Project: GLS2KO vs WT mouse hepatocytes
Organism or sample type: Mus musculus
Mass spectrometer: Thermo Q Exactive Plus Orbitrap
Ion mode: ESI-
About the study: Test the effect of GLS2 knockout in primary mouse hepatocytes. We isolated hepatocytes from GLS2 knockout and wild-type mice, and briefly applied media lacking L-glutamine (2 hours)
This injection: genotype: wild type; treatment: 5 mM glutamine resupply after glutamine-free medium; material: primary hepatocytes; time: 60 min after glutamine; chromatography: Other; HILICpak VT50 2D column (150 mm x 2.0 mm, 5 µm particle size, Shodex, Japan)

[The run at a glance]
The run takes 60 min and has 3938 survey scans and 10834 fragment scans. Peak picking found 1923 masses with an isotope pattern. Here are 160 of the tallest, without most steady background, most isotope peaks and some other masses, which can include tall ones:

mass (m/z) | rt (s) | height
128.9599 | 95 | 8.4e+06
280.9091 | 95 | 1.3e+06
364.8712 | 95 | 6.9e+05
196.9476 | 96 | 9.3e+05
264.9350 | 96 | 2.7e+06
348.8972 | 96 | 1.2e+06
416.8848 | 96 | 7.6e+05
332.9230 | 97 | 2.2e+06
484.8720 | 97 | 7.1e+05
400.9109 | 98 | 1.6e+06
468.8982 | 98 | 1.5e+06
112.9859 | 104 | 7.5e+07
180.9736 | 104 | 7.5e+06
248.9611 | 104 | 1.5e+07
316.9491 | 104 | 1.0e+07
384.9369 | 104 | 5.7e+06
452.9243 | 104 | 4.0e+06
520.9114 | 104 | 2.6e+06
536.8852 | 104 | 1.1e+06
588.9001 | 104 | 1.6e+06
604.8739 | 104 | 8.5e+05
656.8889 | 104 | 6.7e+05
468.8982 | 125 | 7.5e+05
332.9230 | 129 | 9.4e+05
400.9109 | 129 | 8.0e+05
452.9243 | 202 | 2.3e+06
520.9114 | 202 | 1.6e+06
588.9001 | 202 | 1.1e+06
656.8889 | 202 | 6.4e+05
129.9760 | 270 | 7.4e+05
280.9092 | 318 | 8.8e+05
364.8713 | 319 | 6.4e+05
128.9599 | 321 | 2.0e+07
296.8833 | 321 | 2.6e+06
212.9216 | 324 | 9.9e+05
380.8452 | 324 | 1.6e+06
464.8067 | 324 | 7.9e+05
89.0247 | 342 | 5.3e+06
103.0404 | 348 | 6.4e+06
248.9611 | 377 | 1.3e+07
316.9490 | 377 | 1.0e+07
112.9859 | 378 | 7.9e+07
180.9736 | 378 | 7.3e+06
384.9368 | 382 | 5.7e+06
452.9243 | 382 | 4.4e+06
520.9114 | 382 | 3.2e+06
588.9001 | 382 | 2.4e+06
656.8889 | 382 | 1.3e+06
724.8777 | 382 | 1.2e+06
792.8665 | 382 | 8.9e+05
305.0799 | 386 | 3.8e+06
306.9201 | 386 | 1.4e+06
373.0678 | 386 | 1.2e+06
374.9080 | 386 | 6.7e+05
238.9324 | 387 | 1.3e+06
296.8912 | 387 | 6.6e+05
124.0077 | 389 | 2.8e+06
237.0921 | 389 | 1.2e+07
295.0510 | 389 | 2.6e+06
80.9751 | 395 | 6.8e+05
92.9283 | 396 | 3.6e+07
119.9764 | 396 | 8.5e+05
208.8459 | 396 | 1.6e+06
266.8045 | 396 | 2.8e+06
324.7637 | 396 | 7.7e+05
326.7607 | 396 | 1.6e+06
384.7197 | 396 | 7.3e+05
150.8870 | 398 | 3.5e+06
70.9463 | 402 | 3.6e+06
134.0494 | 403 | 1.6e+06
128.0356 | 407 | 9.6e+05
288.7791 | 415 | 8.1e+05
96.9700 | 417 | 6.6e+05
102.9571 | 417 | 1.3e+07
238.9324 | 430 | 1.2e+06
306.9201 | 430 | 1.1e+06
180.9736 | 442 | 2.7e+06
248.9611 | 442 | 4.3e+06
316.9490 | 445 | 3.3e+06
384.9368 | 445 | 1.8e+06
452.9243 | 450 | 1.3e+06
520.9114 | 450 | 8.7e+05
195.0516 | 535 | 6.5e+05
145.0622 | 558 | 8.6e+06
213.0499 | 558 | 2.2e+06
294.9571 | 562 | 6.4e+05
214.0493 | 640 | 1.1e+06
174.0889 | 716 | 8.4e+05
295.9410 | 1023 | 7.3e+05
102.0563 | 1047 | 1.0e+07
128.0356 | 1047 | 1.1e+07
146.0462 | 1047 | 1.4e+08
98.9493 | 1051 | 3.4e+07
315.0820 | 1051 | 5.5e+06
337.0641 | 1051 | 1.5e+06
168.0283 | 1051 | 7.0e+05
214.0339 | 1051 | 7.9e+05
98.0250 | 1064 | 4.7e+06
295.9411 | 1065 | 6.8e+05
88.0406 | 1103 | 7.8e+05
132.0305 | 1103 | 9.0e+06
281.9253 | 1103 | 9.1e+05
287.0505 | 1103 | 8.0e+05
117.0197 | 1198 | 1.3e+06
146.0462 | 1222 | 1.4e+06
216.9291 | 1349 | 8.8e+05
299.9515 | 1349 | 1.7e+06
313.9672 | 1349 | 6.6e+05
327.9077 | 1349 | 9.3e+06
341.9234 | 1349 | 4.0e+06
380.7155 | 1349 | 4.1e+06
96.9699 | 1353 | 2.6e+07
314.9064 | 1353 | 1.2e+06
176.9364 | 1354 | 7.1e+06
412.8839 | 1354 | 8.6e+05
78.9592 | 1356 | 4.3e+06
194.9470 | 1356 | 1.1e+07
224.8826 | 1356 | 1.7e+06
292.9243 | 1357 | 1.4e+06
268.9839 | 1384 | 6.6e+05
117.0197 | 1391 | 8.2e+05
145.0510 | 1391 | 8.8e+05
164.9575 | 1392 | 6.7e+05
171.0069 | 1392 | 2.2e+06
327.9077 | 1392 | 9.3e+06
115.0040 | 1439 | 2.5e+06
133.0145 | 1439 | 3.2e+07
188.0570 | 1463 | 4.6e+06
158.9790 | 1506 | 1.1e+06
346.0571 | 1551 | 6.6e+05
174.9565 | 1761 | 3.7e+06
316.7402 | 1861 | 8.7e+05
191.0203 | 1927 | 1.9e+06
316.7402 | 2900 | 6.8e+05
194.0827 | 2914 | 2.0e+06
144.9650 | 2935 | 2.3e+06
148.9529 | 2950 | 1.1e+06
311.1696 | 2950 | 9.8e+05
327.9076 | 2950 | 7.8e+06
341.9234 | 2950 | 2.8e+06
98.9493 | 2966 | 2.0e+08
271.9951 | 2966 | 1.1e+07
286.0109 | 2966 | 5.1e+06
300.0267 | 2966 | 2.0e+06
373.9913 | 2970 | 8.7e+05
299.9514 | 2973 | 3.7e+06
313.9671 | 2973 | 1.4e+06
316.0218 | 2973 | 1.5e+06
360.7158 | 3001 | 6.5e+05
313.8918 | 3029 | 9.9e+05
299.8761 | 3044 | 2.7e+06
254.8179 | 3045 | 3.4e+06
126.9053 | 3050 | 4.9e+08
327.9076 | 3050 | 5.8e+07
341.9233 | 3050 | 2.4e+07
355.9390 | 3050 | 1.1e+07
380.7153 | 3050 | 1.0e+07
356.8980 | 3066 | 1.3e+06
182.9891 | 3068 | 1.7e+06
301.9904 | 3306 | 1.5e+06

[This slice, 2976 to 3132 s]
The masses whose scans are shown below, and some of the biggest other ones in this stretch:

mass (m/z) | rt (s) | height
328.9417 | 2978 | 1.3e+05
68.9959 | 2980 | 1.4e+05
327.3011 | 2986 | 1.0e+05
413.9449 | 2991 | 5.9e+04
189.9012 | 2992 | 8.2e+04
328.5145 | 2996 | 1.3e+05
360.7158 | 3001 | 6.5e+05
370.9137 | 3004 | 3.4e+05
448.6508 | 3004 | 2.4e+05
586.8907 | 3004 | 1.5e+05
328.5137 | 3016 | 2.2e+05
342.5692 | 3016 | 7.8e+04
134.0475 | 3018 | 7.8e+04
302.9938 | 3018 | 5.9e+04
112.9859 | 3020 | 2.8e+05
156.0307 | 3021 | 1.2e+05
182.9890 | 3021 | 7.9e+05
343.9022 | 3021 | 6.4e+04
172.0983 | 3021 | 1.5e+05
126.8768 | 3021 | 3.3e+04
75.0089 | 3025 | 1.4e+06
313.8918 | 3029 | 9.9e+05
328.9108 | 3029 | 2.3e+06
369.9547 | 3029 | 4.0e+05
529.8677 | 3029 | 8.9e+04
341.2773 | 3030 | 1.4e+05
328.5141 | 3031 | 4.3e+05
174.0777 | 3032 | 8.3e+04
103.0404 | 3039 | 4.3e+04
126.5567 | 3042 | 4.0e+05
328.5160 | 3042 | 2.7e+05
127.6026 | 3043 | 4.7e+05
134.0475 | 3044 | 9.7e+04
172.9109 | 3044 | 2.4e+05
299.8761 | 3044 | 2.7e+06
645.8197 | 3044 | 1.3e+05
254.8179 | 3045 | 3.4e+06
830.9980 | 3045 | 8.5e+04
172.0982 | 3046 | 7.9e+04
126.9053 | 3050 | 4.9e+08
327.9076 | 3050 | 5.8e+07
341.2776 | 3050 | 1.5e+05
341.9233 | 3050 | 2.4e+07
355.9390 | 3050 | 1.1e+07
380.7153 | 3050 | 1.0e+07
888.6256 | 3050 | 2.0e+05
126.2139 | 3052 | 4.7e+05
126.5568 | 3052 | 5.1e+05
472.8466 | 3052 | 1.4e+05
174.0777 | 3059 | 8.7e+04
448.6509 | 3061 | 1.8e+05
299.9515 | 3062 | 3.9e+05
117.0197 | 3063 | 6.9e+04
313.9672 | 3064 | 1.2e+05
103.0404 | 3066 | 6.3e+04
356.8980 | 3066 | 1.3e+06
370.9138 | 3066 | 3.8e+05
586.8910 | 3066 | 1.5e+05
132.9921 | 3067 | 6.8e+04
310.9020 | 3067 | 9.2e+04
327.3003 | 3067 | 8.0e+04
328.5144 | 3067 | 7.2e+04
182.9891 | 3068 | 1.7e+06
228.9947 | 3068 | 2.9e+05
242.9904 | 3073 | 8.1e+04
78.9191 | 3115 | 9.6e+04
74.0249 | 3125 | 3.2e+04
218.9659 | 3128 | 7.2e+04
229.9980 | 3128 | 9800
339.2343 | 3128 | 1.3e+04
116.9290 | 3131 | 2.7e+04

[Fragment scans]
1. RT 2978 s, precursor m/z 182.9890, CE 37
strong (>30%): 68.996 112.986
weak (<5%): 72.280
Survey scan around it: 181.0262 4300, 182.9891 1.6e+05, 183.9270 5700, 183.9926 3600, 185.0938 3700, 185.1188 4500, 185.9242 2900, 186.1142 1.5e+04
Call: Ion formula C3HF6O2-; adduct and structure open. (p = 0.96).
Fragment ions:
- 68.996 CF3-
- 112.986 C2F3O2-

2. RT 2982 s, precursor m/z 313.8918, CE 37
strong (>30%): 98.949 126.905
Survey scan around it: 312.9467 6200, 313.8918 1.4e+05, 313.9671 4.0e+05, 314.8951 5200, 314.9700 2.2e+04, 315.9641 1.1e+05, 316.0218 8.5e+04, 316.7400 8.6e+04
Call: Likely inorganic or metal-containing ion. (p = 0.65) The spectrum may be mixed.

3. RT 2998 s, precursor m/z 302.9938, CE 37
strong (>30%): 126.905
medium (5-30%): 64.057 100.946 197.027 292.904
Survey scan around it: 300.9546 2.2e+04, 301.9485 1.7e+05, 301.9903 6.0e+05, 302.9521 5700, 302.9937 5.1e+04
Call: Likely inorganic or metal-containing ion. (p = 0.65)

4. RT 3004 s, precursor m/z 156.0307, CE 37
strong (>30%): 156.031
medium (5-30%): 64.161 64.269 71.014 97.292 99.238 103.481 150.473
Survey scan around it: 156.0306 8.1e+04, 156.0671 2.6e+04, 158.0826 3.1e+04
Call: Ion formula C6H6NO4-; adduct and structure open. This scan alone may not settle the call.

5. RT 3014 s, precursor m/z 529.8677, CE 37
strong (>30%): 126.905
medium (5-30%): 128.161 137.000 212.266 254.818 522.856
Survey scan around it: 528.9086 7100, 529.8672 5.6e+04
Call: Likely inorganic or metal-containing ion. (p = 0.65)

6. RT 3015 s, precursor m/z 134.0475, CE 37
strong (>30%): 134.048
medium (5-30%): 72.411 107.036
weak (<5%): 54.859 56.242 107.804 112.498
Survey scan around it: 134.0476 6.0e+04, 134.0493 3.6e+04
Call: [M-H]- of C5H5N5; best candidate, uncertain: Adenine, Nc1nc[nH]c2ncnc1-2. This scan alone may not settle the call. (p = 0.56).
Structure candidates for C5H5N5 [M-H]-, most likely first:
- 0.56 Adenine, Nc1nc[nH]c2ncnc1-2
- 0.13 1H-Pyrazolo[3,4-d]pyrimidin-4-amine, Nc1ncnc2[nH]ncc12
- 0.31 other
Fragment ions:
- 107.036 C4H3N4-
- 134.048 C5H4N5- precursor

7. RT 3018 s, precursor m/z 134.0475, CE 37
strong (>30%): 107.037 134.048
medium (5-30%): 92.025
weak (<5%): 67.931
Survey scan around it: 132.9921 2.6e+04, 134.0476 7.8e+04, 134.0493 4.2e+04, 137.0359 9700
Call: Ion formula C5H4N5-; adduct and structure open. (p = 1.00).
Fragment ions:
- 92.025 C4H2N3-
- 107.037 C4H3N4-
- 134.048 C5H4N5- precursor

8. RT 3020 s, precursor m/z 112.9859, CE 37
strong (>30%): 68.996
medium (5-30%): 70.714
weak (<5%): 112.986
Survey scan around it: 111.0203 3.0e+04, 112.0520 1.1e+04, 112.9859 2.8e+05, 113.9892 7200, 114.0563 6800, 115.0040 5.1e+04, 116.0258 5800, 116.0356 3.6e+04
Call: Likely Trifluoroacetic acid, O=C(O)C(F)(F)F (C2HF3O2, [M-H]-). This scan alone may not settle the call. (p = 0.77).
Structure candidates for C2HF3O2 [M-H]-, most likely first:
- 0.77 Trifluoroacetic acid, O=C(O)C(F)(F)F
- 0.23 other
Fragment ions:
- 68.996 CF3-
- 112.986 C2F3O2- precursor

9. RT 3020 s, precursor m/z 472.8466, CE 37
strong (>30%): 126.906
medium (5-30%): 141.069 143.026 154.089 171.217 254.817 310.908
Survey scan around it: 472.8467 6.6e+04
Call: Likely inorganic or metal-containing ion. (p = 0.65)

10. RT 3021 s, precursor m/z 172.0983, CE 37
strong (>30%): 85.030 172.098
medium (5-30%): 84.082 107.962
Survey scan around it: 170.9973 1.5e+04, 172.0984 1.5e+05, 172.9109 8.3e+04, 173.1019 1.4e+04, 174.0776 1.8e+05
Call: Likely formula C8H15NO3 ([M-H]-, ion C8H14NO3-). (p = 0.88).
Fragment ions:
- 84.082 C5H10N-
- 85.030 C4H5O2-
- 172.098 C8H14NO3- precursor

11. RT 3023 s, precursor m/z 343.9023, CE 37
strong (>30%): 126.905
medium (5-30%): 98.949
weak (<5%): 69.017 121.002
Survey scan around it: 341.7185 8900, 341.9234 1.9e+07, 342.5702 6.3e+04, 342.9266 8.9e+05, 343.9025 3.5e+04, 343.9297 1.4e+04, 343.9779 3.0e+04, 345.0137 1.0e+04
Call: Likely inorganic or metal-containing ion. (p = 0.65) The spectrum may be mixed.

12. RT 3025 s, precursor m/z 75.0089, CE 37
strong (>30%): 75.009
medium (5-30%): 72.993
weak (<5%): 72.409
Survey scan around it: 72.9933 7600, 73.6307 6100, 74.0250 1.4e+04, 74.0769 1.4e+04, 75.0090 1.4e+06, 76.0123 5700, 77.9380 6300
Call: Ion formula C2H3O3-; adduct and structure open. This scan alone may not settle the call.

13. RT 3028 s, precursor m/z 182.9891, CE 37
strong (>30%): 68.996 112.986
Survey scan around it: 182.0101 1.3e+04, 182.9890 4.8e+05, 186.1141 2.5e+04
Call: Ion formula C3HF6O2-; adduct and structure open. (p = 0.99). Likely class: Organooxygen compounds.
Fragment ions:
- 68.996 CF3-
- 112.986 C2F3O2-

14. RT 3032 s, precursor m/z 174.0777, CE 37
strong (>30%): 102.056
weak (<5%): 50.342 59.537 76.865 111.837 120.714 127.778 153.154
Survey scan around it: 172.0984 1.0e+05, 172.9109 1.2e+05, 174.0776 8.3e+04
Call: Ion formula C7H12NO4-; adduct and structure open. (p = 0.98). Likely class: Carboxylic acids and derivatives. This scan alone may not settle the call.
Fragment ions:
- 102.056 C4H8NO2-

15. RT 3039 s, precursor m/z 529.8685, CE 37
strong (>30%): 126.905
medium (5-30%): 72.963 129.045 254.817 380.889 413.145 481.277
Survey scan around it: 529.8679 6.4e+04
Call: Likely inorganic or metal-containing ion. (p = 0.65)

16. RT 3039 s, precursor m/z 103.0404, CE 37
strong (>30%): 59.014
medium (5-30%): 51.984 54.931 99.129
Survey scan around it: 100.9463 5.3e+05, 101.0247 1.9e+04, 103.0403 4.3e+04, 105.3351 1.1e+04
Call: Ion formula C4H7O3-; adduct and structure open. (p = 1.00).
Fragment ions:
- 59.014 C2H3O2-

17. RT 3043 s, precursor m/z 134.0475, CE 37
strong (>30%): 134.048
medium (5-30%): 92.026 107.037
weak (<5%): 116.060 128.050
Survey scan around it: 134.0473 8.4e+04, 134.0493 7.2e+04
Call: Adenine, Nc1nc[nH]c2ncnc1-2; C5H5N5, [M-H]-. No standard was run. (p = 0.91).
Structure candidates for C5H5N5 [M-H]-, most likely first:
- 0.91 Adenine, Nc1nc[nH]c2ncnc1-2
- 0.09 other
Fragment ions:
- 92.026 C4H2N3-
- 107.037 C4H3N4-
- 134.048 C5H4N5- precursor

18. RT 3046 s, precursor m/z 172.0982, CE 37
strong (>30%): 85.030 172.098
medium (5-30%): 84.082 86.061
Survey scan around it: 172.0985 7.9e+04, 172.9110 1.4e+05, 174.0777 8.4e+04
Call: Ion formula C8H14NO3-; adduct and structure open. (p = 1.00).
Fragment ions:
- 84.082 C5H10N-
- 85.030 C4H5O2-
- 86.061 C4H8NO-
- 172.098 C8H14NO3- precursor

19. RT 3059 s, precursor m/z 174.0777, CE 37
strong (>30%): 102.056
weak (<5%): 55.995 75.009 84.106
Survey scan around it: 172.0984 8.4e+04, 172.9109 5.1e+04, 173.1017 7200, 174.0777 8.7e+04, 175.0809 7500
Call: Likely formula C7H13NO4 ([M-H]-, ion C7H12NO4-). (p = 0.94). Likely class: Carboxylic acids and derivatives.
Structure candidates for C7H13NO4 [M-H]-, most likely first:
- 0.15 Spermidic acid, O=C(O)CCCNCCC(=O)O
- 0.85 other
Fragment ions:
- 102.056 C4H8NO2-

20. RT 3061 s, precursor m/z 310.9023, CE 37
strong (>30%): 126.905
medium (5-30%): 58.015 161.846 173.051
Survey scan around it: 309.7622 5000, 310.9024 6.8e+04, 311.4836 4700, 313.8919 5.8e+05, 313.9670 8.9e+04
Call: Likely inorganic or metal-containing ion. (p = 0.65)

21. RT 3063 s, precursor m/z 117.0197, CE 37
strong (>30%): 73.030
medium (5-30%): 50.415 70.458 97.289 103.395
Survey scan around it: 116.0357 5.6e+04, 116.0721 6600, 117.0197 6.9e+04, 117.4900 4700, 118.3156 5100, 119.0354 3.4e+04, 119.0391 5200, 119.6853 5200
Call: Ion formula C4H5O4-; adduct and structure open. This scan alone may not settle the call. (p = 0.98).
Fragment ions:
- 73.030 C3H5O2-

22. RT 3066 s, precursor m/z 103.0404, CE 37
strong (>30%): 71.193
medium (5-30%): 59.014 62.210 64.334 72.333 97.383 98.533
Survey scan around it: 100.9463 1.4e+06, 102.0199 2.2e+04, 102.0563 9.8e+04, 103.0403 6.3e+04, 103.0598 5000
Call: Ion formula C4H7O3-; adduct and structure open. This scan alone may not settle the call. Much of the strong signal is not assigned to this ion.

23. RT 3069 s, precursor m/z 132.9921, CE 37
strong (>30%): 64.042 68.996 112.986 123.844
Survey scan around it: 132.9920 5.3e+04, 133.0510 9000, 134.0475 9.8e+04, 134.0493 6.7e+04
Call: Likely formula C2H2F4O2 ([M-H]-, ion C2HF4O2-). (p = 0.85).
Structure candidates for C2H2F4O2 [M-H]-, most likely first:
- 0.23 1,2,2,2-tetrafluoroethane-1,1-diol, OC(O)(F)C(F)(F)F
- 0.14 1,1,1,2-tetrafluoro-2-hydroperoxyethane, OOC(F)C(F)(F)F
- 0.11 1,1,2,2-tetrafluoroethane-1,2-diol, OC(F)(F)C(O)(F)F (in silico)
- 0.52 other
Fragment ions:
- 68.996 CF3-
- 112.986 C2F3O2-

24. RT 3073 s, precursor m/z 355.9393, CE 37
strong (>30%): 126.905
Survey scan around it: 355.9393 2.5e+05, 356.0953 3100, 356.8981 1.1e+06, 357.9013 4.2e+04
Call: Likely inorganic or metal-containing ion. (p = 0.65)

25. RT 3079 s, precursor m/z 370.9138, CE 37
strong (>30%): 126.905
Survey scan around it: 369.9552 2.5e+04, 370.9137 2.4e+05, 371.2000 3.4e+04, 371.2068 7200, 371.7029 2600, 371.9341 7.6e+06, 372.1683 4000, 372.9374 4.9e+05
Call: Likely inorganic or metal-containing ion. (p = 0.65)

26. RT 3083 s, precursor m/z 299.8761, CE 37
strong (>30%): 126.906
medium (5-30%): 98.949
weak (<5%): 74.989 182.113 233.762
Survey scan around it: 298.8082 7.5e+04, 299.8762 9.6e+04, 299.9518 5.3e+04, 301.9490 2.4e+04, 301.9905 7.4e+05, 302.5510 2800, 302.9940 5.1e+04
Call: Likely inorganic or metal-containing ion. (p = 0.65)

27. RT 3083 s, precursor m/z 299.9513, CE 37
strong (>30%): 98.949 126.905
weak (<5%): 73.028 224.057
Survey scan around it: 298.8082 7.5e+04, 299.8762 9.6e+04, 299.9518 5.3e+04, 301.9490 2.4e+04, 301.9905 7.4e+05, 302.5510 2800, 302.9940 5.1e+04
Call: Likely inorganic or metal-containing ion. (p = 0.65) The spectrum may be mixed.

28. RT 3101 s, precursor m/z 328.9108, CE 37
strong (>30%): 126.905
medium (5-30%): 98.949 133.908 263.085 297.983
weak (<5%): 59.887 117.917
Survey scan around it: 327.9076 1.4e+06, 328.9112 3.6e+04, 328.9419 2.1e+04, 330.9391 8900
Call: Likely inorganic or metal-containing ion. (p = 0.65)

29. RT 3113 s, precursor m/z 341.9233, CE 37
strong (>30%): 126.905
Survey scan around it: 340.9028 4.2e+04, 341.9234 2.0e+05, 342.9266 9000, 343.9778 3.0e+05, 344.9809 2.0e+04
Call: Likely inorganic or metal-containing ion. (p = 0.65)

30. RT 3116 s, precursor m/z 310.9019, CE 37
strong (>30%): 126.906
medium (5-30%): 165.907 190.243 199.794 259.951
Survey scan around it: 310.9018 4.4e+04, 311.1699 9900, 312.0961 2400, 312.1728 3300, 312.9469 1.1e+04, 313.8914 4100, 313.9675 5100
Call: Likely inorganic or metal-containing ion. (p = 0.65)

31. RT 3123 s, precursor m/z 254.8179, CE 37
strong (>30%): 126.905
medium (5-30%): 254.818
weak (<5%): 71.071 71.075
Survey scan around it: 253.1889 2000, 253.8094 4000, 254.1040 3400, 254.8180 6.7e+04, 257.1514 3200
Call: Likely inorganic or metal-containing ion. (p = 0.65)

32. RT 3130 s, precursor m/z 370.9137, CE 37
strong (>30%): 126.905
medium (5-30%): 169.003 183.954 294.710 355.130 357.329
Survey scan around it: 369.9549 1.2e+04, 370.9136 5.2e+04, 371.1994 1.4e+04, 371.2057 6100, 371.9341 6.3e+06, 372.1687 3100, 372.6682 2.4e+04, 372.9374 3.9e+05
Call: Likely inorganic or metal-containing ion. (p = 0.65)

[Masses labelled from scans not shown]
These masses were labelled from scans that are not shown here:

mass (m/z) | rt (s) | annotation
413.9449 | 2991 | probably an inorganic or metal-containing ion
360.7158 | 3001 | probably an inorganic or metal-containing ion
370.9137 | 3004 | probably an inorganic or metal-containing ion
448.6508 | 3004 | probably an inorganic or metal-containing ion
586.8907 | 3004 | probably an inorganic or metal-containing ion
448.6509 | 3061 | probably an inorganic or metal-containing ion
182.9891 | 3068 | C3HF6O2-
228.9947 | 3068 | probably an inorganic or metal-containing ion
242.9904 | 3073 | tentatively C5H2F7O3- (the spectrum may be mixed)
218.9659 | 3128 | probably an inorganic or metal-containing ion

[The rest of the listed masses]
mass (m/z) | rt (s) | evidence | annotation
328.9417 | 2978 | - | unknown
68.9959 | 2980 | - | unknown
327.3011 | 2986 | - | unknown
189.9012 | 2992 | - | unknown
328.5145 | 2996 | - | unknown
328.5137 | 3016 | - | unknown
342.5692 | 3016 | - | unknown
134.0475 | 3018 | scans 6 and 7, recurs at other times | tentatively Adenine, C5H5N5 [M-H]- (perhaps background, or a peak's tail)
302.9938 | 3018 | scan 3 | probably an inorganic or metal-containing ion
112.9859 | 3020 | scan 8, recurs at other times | likely Trifluoroacetic acid, C2HF3O2 [M-H]-, usually a lab contaminant (perhaps background, or a peak's tail)
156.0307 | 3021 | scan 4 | probably C6H6NO4-
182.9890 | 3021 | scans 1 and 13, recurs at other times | C3HF6O2- (perhaps background, or a peak's tail)
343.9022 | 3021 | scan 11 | probably an inorganic or metal-containing ion
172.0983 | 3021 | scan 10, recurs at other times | probably C8H15NO3 [M-H]- (perhaps background, or a peak's tail)
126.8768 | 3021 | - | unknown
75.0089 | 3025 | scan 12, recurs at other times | probably C2H3O3- (perhaps background, or a peak's tail)
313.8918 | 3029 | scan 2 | probably an inorganic or metal-containing ion
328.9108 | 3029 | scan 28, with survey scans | probably an isotope peak of 327.9076
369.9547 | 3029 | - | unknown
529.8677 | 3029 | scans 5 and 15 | probably an inorganic or metal-containing ion
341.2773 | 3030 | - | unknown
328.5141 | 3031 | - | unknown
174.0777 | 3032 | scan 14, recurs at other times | probably C7H12NO4- (perhaps background, or a peak's tail)
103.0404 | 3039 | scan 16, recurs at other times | C4H7O3- (perhaps background, or a peak's tail)
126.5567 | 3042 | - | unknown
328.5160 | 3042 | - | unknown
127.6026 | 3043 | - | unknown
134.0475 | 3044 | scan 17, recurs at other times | Adenine, C5H5N5 [M-H]- (perhaps background, or a peak's tail)
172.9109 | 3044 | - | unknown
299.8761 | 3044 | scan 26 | probably an inorganic or metal-containing ion
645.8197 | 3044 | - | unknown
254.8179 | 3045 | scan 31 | probably an inorganic or metal-containing ion
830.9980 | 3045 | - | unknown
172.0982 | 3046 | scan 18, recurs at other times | C8H14NO3- (perhaps background, or a peak's tail)
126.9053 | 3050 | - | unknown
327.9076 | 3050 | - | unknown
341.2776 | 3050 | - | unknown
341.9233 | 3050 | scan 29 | probably an inorganic or metal-containing ion
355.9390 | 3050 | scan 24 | probably an inorganic or metal-containing ion
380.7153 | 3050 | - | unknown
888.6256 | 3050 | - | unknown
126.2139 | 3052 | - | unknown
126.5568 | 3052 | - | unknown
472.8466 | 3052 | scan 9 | probably an inorganic or metal-containing ion
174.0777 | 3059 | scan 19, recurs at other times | probably C7H13NO4 [M-H]- (perhaps background, or a peak's tail)
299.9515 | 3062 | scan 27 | probably an inorganic or metal-containing ion
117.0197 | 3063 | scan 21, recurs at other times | probably C4H5O4- (perhaps background, or a peak's tail)
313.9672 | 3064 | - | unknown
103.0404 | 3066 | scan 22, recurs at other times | probably C4H7O3- (the spectrum may be mixed) (perhaps background, or a peak's tail)
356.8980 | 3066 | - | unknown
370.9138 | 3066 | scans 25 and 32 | probably an inorganic or metal-containing ion
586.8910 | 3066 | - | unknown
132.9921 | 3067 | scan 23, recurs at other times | probably C2H2F4O2 [M-H]- (perhaps background, or a peak's tail)
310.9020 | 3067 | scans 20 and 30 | probably an inorganic or metal-containing ion
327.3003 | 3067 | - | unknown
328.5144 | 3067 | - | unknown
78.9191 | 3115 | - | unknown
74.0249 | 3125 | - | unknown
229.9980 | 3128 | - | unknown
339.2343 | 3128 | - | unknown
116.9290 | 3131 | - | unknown